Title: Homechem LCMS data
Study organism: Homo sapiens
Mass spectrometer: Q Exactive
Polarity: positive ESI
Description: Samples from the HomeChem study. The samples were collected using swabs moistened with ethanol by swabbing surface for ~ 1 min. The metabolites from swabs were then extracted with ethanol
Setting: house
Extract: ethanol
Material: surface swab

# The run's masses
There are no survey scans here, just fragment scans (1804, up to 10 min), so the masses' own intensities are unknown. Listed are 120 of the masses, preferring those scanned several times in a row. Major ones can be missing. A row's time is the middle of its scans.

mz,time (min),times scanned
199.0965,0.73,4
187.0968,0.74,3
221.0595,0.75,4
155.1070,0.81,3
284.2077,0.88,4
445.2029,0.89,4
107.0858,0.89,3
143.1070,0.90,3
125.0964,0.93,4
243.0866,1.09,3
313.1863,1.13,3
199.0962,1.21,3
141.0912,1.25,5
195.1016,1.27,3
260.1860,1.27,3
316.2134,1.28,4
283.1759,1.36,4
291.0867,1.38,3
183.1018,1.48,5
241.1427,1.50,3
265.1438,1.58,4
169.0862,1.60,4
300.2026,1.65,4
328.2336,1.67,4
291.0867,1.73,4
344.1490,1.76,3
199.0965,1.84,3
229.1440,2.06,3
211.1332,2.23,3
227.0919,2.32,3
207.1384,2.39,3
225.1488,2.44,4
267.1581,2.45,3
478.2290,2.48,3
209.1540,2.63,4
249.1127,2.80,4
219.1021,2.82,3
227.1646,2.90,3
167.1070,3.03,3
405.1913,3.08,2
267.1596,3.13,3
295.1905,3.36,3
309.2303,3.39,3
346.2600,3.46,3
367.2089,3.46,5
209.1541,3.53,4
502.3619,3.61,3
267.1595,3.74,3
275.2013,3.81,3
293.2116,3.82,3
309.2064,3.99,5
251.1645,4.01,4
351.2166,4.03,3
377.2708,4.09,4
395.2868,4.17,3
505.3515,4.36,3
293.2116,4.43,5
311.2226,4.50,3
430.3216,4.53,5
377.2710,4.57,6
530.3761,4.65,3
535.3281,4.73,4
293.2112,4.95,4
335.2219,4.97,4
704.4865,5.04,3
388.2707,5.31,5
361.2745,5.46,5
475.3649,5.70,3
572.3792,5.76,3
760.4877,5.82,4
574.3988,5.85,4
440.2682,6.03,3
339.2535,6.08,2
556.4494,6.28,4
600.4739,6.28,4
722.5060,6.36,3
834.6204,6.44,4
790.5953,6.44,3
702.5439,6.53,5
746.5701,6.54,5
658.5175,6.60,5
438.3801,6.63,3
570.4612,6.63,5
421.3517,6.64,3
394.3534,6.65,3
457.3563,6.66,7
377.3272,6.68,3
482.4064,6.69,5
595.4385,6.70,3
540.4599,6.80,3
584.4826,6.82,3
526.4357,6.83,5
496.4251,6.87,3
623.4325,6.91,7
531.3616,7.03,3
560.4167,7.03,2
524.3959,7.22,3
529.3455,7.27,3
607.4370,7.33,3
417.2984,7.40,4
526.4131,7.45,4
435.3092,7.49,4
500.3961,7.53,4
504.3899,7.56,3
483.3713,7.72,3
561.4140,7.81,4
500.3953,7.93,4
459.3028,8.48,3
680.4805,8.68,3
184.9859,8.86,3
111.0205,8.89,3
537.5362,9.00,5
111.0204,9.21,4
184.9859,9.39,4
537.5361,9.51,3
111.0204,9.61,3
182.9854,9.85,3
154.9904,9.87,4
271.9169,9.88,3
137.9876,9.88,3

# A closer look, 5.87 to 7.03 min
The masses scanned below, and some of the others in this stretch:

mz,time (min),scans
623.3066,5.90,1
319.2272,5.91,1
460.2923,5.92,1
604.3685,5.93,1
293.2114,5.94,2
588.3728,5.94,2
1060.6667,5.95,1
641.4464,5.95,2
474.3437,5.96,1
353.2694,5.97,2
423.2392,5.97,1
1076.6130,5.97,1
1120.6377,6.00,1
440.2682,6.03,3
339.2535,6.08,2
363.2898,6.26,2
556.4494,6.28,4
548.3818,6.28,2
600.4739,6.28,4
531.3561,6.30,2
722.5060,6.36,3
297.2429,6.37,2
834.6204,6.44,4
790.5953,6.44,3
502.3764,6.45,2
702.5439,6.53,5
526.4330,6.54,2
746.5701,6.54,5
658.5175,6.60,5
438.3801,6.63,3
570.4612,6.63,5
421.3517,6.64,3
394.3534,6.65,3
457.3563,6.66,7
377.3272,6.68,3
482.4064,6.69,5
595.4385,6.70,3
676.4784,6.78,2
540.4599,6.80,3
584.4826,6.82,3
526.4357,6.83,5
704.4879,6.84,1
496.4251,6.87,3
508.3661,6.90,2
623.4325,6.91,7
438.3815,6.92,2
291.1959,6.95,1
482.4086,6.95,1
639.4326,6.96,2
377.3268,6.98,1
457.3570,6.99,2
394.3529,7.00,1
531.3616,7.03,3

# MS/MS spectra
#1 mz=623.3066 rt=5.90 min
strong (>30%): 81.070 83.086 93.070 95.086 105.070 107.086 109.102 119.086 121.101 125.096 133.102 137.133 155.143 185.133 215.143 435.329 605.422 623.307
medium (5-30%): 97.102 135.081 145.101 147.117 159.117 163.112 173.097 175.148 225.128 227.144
Ion formula probably C30H48NaO12+. This ion alone may not settle the call. Estimated probability 0.54.
Peak assignments: 81.070 C6H9+; 83.086 C6H11+; 93.070 C7H9+; 95.086 C7H11+; 97.102 C7H13+; 105.070 C8H9+; 107.086 C8H11+; 109.102 C8H13+; 119.086 C9H11+; 133.102 C10H13+; 135.081 C9H11O+; 137.133 C10H17+; 145.101 C11H13+; 147.117 C11H15+; 155.143 C10H19O+; 159.117 C12H15+; 163.112 C11H15O+; 173.097 C12H13O+; 175.148 C13H19+; 185.133 C14H17+; 215.143 C15H19O+; 225.128 C16H17O+; 227.144 C16H19O+; 623.307 C30H48NaO12+ (precursor)

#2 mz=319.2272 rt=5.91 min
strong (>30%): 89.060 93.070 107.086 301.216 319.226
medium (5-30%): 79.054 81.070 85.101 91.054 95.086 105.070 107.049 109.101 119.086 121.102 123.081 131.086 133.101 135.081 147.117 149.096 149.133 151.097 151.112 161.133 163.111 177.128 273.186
Ion C20H31O3+, likely [M+H]+ of C20H30O3; structure open. Estimated probability 0.70.
Candidates, with the chance of each: Steviol, C=C1CC23CCC4C(C)(C(=O)O)CCCC4(C)C2CCC1(O)C3 as [M+H]+, p=0.46; C=C1CCC2C(C)(C(=O)O)CCCC2(C)C1CCC(=CCO)CO as [M+H-H2O]+, p=0.06; Epoxyeicosatetraenoic acid, O=C(O)CCCCCCCCCCCC=CC=CC=CC1=CO1 as [M+H]+, p=0.04; other, p=0.44
Peak assignments: 79.054 C6H7+; 81.070 C6H9+; 85.101 C6H13+; 91.054 C7H7+; 93.070 C7H9+; 95.086 C7H11+; 105.070 C8H9+; 107.049 C7H7O+; 107.086 C8H11+; 109.101 C8H13+; 119.086 C9H11+; 123.081 C8H11O+; 131.086 C10H11+; 133.101 C10H13+; 135.081 C9H11O+; 147.117 C11H15+; 149.096 C10H13O+; 149.133 C11H17+; 151.112 C10H15O+; 161.133 C12H17+; 163.111 C11H15O+; 177.128 C12H17O+; 273.186 C18H25O2+ loss of C2H6O; 301.216 C20H29O2+ loss of H2O; 319.226 C20H31O3+ (precursor)

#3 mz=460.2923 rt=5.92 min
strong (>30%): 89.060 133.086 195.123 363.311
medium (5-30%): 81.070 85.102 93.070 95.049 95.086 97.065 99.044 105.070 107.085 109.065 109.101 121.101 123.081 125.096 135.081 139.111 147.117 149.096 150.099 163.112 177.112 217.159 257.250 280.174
Ion C23H42NO8+, likely [M+NH4]+ of C23H38O8; structure open. A better scan would help confirm this. Estimated probability 0.73.
Peak assignments: 81.070 C6H9+; 85.102 C6H13+; 89.060 C4H9O2+; 93.070 C7H9+; 95.049 C6H7O+; 95.086 C7H11+; 97.065 C6H9O+; 99.044 C5H7O2+; 105.070 C8H9+; 107.085 C8H11+; 109.065 C7H9O+; 109.101 C8H13+; 123.081 C8H11O+; 133.086 C6H13O3+; 135.081 C9H11O+; 139.111 C9H15O+; 147.117 C11H15+; 149.096 C10H13O+; 163.112 C11H15O+; 177.112 C8H17O4+; 195.123 C8H19O5+; 217.159 C15H21O+

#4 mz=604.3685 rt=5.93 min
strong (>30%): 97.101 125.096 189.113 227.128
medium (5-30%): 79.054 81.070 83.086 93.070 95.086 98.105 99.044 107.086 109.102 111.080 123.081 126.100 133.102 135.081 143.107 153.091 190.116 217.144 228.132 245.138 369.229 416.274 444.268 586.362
Ion formula probably C30H54NO11+. A better scan would help confirm this. Estimated probability 0.68.
Peak assignments: 79.054 C6H7+; 81.070 C6H9+; 83.086 C6H11+; 93.070 C7H9+; 95.086 C7H11+; 97.101 C7H13+; 99.044 C5H7O2+; 107.086 C8H11+; 109.102 C8H13+; 111.080 C7H11O+; 123.081 C8H11O+; 133.102 C10H13+; 135.081 C9H11O+; 143.107 C8H15O2+; 153.091 C9H13O2+; 189.113 C9H17O4+; 217.144 C11H21O4+; 227.128 C12H19O4+; 245.138 C12H21O5+; 369.229 C20H33O6+

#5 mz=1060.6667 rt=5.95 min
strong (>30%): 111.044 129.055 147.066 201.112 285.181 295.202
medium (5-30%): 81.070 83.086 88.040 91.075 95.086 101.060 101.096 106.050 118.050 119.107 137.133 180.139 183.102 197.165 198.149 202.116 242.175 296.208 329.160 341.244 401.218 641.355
By mass alone: 147.066 C6H11O4+, 137.133 C10H17+, 129.055 C6H9O3+, 119.107 C6H15O2+, 118.050 C4H8NO3+, 111.044 C6H7O2+, 106.050 C3H8NO3+, 101.096 C6H13O+, 101.060 C5H9O2+, 95.086 C7H11+, 91.075 C4H11O2+, 88.040 C3H6NO2+, 83.086 C6H11+, 81.070 C6H9+. Formula: undetermined. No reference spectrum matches.

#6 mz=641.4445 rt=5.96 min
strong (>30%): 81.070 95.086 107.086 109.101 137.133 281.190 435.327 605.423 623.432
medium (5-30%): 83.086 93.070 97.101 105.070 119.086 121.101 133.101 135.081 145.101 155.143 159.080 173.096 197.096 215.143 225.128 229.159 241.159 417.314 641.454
Ion formula probably C39H61O7+. This ion alone may not settle the call. Estimated probability 0.67.
Peak assignments: 81.070 C6H9+; 83.086 C6H11+; 93.070 C7H9+; 95.086 C7H11+; 97.101 C7H13+; 105.070 C8H9+; 107.086 C8H11+; 109.101 C8H13+; 119.086 C9H11+; 133.101 C10H13+; 135.081 C9H11O+; 137.133 C10H17+; 145.101 C11H13+; 155.143 C10H19O+; 159.080 C11H11O+; 173.096 C12H13O+; 197.096 C14H13O+; 215.143 C15H19O+; 225.128 C16H17O+; 229.159 C16H21O+; 241.159 C17H21O+; 281.190 C20H25O+; 417.314 C30H41O+; 435.327 C30H43O2+; 605.423 C39H57O5+ loss of 2 H2O; 623.432 C39H59O6+ loss of H2O

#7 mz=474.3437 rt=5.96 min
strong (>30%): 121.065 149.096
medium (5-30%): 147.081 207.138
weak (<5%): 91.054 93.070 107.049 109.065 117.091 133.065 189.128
Candidate ion formulas, none certain: C25H48NO7+, score 0.90. If C25H48NO7+: assigned product ions: 207.138 C13H19O2+, 149.096 C10H13O+, 147.081 C10H11O+, 121.065 C8H9O+. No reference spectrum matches.

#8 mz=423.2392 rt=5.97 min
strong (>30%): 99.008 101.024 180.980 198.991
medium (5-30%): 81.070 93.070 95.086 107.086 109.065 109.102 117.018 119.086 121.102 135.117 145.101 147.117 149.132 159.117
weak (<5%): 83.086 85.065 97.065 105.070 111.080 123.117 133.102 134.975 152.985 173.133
By mass alone: 159.117 C12H15+, 149.132 C11H17+, 147.117 C11H15+, 145.101 C11H13+, 135.117 C10H15+, 119.086 C9H11+, 117.018 C4H5O4+, 109.102 C8H13+, 109.065 C7H9O+, 107.086 C8H11+, 101.024 C4H5O3+, 99.008 C4H3O3+, 95.086 C7H11+, 93.070 C7H9+, 81.070 C6H9+. Formula: undetermined. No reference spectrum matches.

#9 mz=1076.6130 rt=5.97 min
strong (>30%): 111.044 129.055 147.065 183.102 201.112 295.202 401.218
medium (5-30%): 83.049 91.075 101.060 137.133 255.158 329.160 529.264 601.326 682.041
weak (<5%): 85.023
By mass alone: 147.065 C6H11O4+, 137.133 C10H17+, 129.055 C6H9O3+, 111.044 C6H7O2+, 101.060 C5H9O2+, 91.075 C4H11O2+, 83.049 C5H7O+. Formula: undetermined. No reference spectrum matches.

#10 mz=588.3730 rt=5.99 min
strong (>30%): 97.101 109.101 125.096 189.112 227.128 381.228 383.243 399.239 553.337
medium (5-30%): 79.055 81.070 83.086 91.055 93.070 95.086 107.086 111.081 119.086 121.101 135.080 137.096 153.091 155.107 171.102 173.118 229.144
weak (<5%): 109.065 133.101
Ion formula probably C30H54NO10+.
Peak assignments: 79.055 C6H7+; 81.070 C6H9+; 83.086 C6H11+; 91.055 C7H7+; 93.070 C7H9+; 95.086 C7H11+; 97.101 C7H13+; 107.086 C8H11+; 109.065 C7H9O+; 109.101 C8H13+; 111.081 C7H11O+; 119.086 C9H11+; 133.101 C10H13+; 135.080 C9H11O+; 137.096 C9H13O+; 153.091 C9H13O2+; 155.107 C9H15O2+; 171.102 C9H15O3+; 173.118 C9H17O3+; 189.112 C9H17O4+; 227.128 C12H19O4+; 229.144 C12H21O4+; 381.228 C21H33O6+; 383.243 C21H35O6+; 399.239 C21H35O7+; 553.337 C30H49O9+ loss of H2O + NH3

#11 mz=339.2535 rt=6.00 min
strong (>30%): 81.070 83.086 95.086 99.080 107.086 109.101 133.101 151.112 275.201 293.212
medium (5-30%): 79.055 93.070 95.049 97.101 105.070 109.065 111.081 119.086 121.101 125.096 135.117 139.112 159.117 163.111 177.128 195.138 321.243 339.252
Tentatively the lipid FA 18:3;O2 ethyl ester (C20H34O4, [M+H]+). Estimated probability 0.51.
Peak assignments: 79.055 C6H7+; 81.070 C6H9+; 83.086 C6H11+; 93.070 C7H9+; 95.049 C6H7O+; 95.086 C7H11+; 97.101 C7H13+; 99.080 C6H11O+; 105.070 C8H9+; 107.086 C8H11+; 109.065 C7H9O+; 109.101 C8H13+; 111.081 C7H11O+; 119.086 C9H11+; 133.101 C10H13+; 135.117 C10H15+; 139.112 C9H15O+; 151.112 C10H15O+; 159.117 C12H15+; 163.111 C11H15O+; 177.128 C12H17O+; 195.138 C12H19O2+; 275.201 C18H27O2+; 293.212 C18H29O3+ loss of C2H6O; 321.243 C20H33O3+ loss of H2O; 339.252 C20H35O4+ (precursor)

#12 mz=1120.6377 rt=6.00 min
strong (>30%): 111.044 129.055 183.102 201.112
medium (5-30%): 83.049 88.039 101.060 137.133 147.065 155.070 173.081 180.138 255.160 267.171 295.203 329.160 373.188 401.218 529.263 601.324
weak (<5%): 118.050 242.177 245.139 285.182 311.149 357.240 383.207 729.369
By mass alone: 155.070 C8H11O3+, 147.065 C6H11O4+, 137.133 C10H17+, 129.055 C6H9O3+, 111.044 C6H7O2+, 101.060 C5H9O2+, 88.039 C3H6NO2+, 83.049 C5H7O+. Formula: undetermined. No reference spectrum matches.

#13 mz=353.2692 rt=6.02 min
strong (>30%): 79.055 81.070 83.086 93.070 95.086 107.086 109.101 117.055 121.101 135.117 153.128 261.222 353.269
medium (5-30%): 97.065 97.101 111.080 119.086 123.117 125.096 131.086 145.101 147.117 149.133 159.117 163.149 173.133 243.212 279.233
Tentatively the lipid MG 18:3 (C21H36O4, [M+H]+). Estimated probability 0.55.
Peak assignments: 79.055 C6H7+; 81.070 C6H9+; 83.086 C6H11+; 93.070 C7H9+; 95.086 C7H11+; 97.065 C6H9O+; 97.101 C7H13+; 107.086 C8H11+; 109.101 C8H13+; 111.080 C7H11O+; 117.055 C5H9O3+; 119.086 C9H11+; 123.117 C9H15+; 131.086 C10H11+; 135.117 C10H15+; 145.101 C11H13+; 147.117 C11H15+; 149.133 C11H17+; 153.128 C10H17O+; 159.117 C12H15+; 163.149 C12H19+; 173.133 C13H17+; 243.212 C18H27+; 261.222 C18H29O+ loss of C3H8O3; 279.233 C18H31O2+ loss of C3H6O2; 353.269 C21H37O4+ (precursor)

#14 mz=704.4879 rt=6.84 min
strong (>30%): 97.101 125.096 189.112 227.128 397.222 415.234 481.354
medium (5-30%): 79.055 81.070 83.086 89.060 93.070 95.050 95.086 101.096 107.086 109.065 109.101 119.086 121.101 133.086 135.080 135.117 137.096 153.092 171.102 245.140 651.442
Candidate ion formulas, none certain: C37H71NO9P+, score 0.76. Top candidate: [M+H]+ of C37H70NO9P. If C37H71NO9P+: assigned product ions: 481.354 C28H49O6+, 227.128 C12H19O4+, 189.112 C9H17O4+, 171.102 C9H15O3+, 153.092 C9H13O2+, 137.096 C9H13O+, 135.117 C10H15+, 135.080 C9H11O+, 119.086 C9H11+, 109.101 C8H13+, 109.065 C7H9O+, 107.086 C8H11+, 101.096 C6H13O+, 97.101 C7H13+, 95.086 C7H11+, 95.050 C6H7O+, 93.070 C7H9+, 83.086 C6H11+, 81.070 C6H9+, 79.055 C6H7+. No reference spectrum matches.

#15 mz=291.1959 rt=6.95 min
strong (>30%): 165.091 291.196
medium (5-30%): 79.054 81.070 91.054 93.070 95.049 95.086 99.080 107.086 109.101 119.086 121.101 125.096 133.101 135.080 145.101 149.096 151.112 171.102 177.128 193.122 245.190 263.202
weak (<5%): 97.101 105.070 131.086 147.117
Composition C18H27O3+; not identified further. Estimated probability 1.00.
Peak assignments: 79.054 C6H7+; 81.070 C6H9+; 91.054 C7H7+; 93.070 C7H9+; 95.049 C6H7O+; 95.086 C7H11+; 97.101 C7H13+; 99.080 C6H11O+; 105.070 C8H9+; 107.086 C8H11+; 109.101 C8H13+; 119.086 C9H11+; 131.086 C10H11+; 133.101 C10H13+; 135.080 C9H11O+; 145.101 C11H13+; 147.117 C11H15+; 149.096 C10H13O+; 151.112 C10H15O+; 165.091 C10H13O2+; 171.102 C9H15O3+; 177.128 C12H17O+; 193.122 C12H17O2+ loss of C6H10O; 245.190 C17H25O+ loss of CH2O2; 263.202 C17H27O2+ loss of CO; 291.196 C18H27O3+ (precursor)

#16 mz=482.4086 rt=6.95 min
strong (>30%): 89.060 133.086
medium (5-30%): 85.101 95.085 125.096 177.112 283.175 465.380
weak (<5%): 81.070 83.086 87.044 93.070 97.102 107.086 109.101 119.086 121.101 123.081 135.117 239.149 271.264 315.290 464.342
Ion C25H56NO7+, likely [M+NH4]+ of C25H52O7; structure open. Estimated probability 0.96.
Peak assignments: 85.101 C6H13+; 95.085 C7H11+; 283.175 C12H27O7+; 465.380 C25H53O7+ loss of NH3

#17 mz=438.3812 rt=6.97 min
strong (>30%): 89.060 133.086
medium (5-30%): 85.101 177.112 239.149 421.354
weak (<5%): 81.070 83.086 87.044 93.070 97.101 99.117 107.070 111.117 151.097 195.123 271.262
Ion C23H52NO6+, likely [M+NH4]+ of C23H48O6; structure open. Estimated probability 0.98. Class: Organooxygen compounds.
Peak assignments: 85.101 C6H13+; 239.149 C10H23O6+; 421.354 C23H49O6+ loss of NH3

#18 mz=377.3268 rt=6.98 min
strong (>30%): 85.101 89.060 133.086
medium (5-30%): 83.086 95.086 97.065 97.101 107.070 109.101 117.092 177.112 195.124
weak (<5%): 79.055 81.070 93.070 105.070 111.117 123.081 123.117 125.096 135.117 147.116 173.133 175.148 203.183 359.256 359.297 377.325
[M+H]+ of C21H44O5; a weak lead is 2-[2-[2-(2-tridecoxyethoxy)ethoxy]ethoxy]ethanol, CCCCCCCCCCCCCOCCOCCOCCOCCO or something close to it. Estimated probability 0.59. Class: Organooxygen compounds.
Peak assignments: 81.070 C6H9+; 83.086 C6H11+; 85.101 C6H13+; 93.070 C7H9+; 95.086 C7H11+; 97.065 C6H9O+; 97.101 C7H13+; 105.070 C8H9+; 107.070 C4H11O3+; 109.101 C8H13+; 117.092 C6H13O2+; 173.133 C13H17+; 195.124 C8H19O5+; 377.325 C21H45O5+ (precursor)

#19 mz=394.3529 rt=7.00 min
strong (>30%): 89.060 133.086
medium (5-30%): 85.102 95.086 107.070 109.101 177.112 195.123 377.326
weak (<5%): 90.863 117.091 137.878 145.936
Comes out with scan 18, and together they fit one molecule, C21H44O5, as [M+H]+ there and [M+NH4]+ here. That would make the ion C21H48NO5+.
Candidates for C21H44O5 [M+NH4]+, with the chance of each: 2-[2-[2-(2-tridecoxyethoxy)ethoxy]ethoxy]ethanol, CCCCCCCCCCCCCOCCOCCOCCOCCO, p=0.13; 2-[2-[2-(2-tridecan-7-yloxyethoxy)ethoxy]ethoxy]ethanol, CCCCCCC(CCCCCC)OCCOCCOCCOCCO, p=0.06; CCCCCCCCCCCC(C)OCCOCCOCCOCCO (in silico), p=0.04; other, p=0.77
Peak assignments: 85.102 C6H13+; 95.086 C7H11+; 107.070 C4H11O3+; 109.101 C8H13+; 117.091 C6H13O2+; 195.123 C8H19O5+; 377.326 C21H45O5+ loss of NH3

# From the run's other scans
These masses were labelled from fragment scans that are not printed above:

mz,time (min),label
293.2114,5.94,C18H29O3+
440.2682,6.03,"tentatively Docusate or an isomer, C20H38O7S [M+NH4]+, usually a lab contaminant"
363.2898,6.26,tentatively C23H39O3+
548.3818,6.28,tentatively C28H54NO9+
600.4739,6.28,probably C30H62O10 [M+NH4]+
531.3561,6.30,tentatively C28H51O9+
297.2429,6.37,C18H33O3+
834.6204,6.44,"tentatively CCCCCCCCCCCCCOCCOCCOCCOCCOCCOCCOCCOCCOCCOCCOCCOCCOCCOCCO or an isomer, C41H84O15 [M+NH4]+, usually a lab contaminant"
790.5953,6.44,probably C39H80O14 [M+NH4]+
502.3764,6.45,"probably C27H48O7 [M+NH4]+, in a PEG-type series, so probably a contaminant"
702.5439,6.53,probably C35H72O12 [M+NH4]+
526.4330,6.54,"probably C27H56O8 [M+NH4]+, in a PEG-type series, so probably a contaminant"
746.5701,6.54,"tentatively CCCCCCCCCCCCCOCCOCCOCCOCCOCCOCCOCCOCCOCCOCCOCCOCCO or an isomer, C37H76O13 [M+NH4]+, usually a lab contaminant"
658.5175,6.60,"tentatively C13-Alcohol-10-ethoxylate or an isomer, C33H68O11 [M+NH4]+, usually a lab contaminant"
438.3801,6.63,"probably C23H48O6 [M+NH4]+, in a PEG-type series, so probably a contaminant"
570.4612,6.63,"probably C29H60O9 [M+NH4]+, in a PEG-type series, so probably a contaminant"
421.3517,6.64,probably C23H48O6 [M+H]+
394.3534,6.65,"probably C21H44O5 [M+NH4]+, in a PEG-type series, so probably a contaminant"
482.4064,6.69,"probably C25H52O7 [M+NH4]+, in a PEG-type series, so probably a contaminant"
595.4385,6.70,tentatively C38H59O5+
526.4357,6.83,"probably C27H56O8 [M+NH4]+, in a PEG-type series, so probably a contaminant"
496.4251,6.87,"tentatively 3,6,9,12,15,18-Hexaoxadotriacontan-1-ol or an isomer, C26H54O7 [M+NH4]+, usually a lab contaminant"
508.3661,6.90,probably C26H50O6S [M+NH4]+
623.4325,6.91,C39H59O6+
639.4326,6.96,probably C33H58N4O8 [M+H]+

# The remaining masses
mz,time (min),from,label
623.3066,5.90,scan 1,tentatively C30H48NaO12+
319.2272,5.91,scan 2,probably C20H30O3 [M+H]+
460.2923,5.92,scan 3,probably C23H38O8 [M+NH4]+
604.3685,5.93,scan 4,tentatively C30H54NO11+
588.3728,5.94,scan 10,tentatively C30H54NO10+
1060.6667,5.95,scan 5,no label
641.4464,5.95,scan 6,tentatively C39H61O7+
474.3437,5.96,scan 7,no label
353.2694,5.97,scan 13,"tentatively MG 18:3, C21H36O4 [M+H]+"
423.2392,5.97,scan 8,no label
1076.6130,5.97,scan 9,no label
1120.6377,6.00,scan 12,no label
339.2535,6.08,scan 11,"tentatively FA 18:3;O2 ethyl ester, C20H34O4 [M+H]+"
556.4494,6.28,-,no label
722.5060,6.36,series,"likely an ethoxylated polymer, in a series with steps of C2H4O"
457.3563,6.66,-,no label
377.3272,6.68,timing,"probably [M+H]+ of the molecule that gives 394.3534 (C21H44O5), in a PEG-type series, so probably a contaminant"
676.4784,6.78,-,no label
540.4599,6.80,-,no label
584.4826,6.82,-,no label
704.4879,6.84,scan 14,no label
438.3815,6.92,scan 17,"probably C23H48O6 [M+NH4]+, in a PEG-type series, so probably a contaminant"
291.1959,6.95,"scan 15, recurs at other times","C18H27O3+ (perhaps background, or a peak's tail)"
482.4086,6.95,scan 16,"probably C25H52O7 [M+NH4]+, in a PEG-type series, so probably a contaminant"
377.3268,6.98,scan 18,"tentatively 2-[2-[2-(2-tridecoxyethoxy)ethoxy]ethoxy]ethanol or an isomer, C21H44O5 [M+H]+, usually a lab contaminant"
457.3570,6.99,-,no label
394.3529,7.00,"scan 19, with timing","probably [M+NH4]+ of the molecule that gives 377.3268 (C21H44O5), usually a lab contaminant"
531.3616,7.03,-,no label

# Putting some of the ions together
- At 6.65 min, 2 masses probably come from one molecule, C21H44O5, in a PEG-type series, so probably a contaminant: 394.3534 [M+NH4]+ and 377.3272 [M+H]+.
- At 6.98 min, 2 masses probably come from one molecule, tentatively 2-[2-[2-(2-tridecoxyethoxy)ethoxy]ethoxy]ethanol or an isomer (C21H44O5), usually a lab contaminant: 377.3268 [M+H]+ and 394.3529 [M+NH4]+.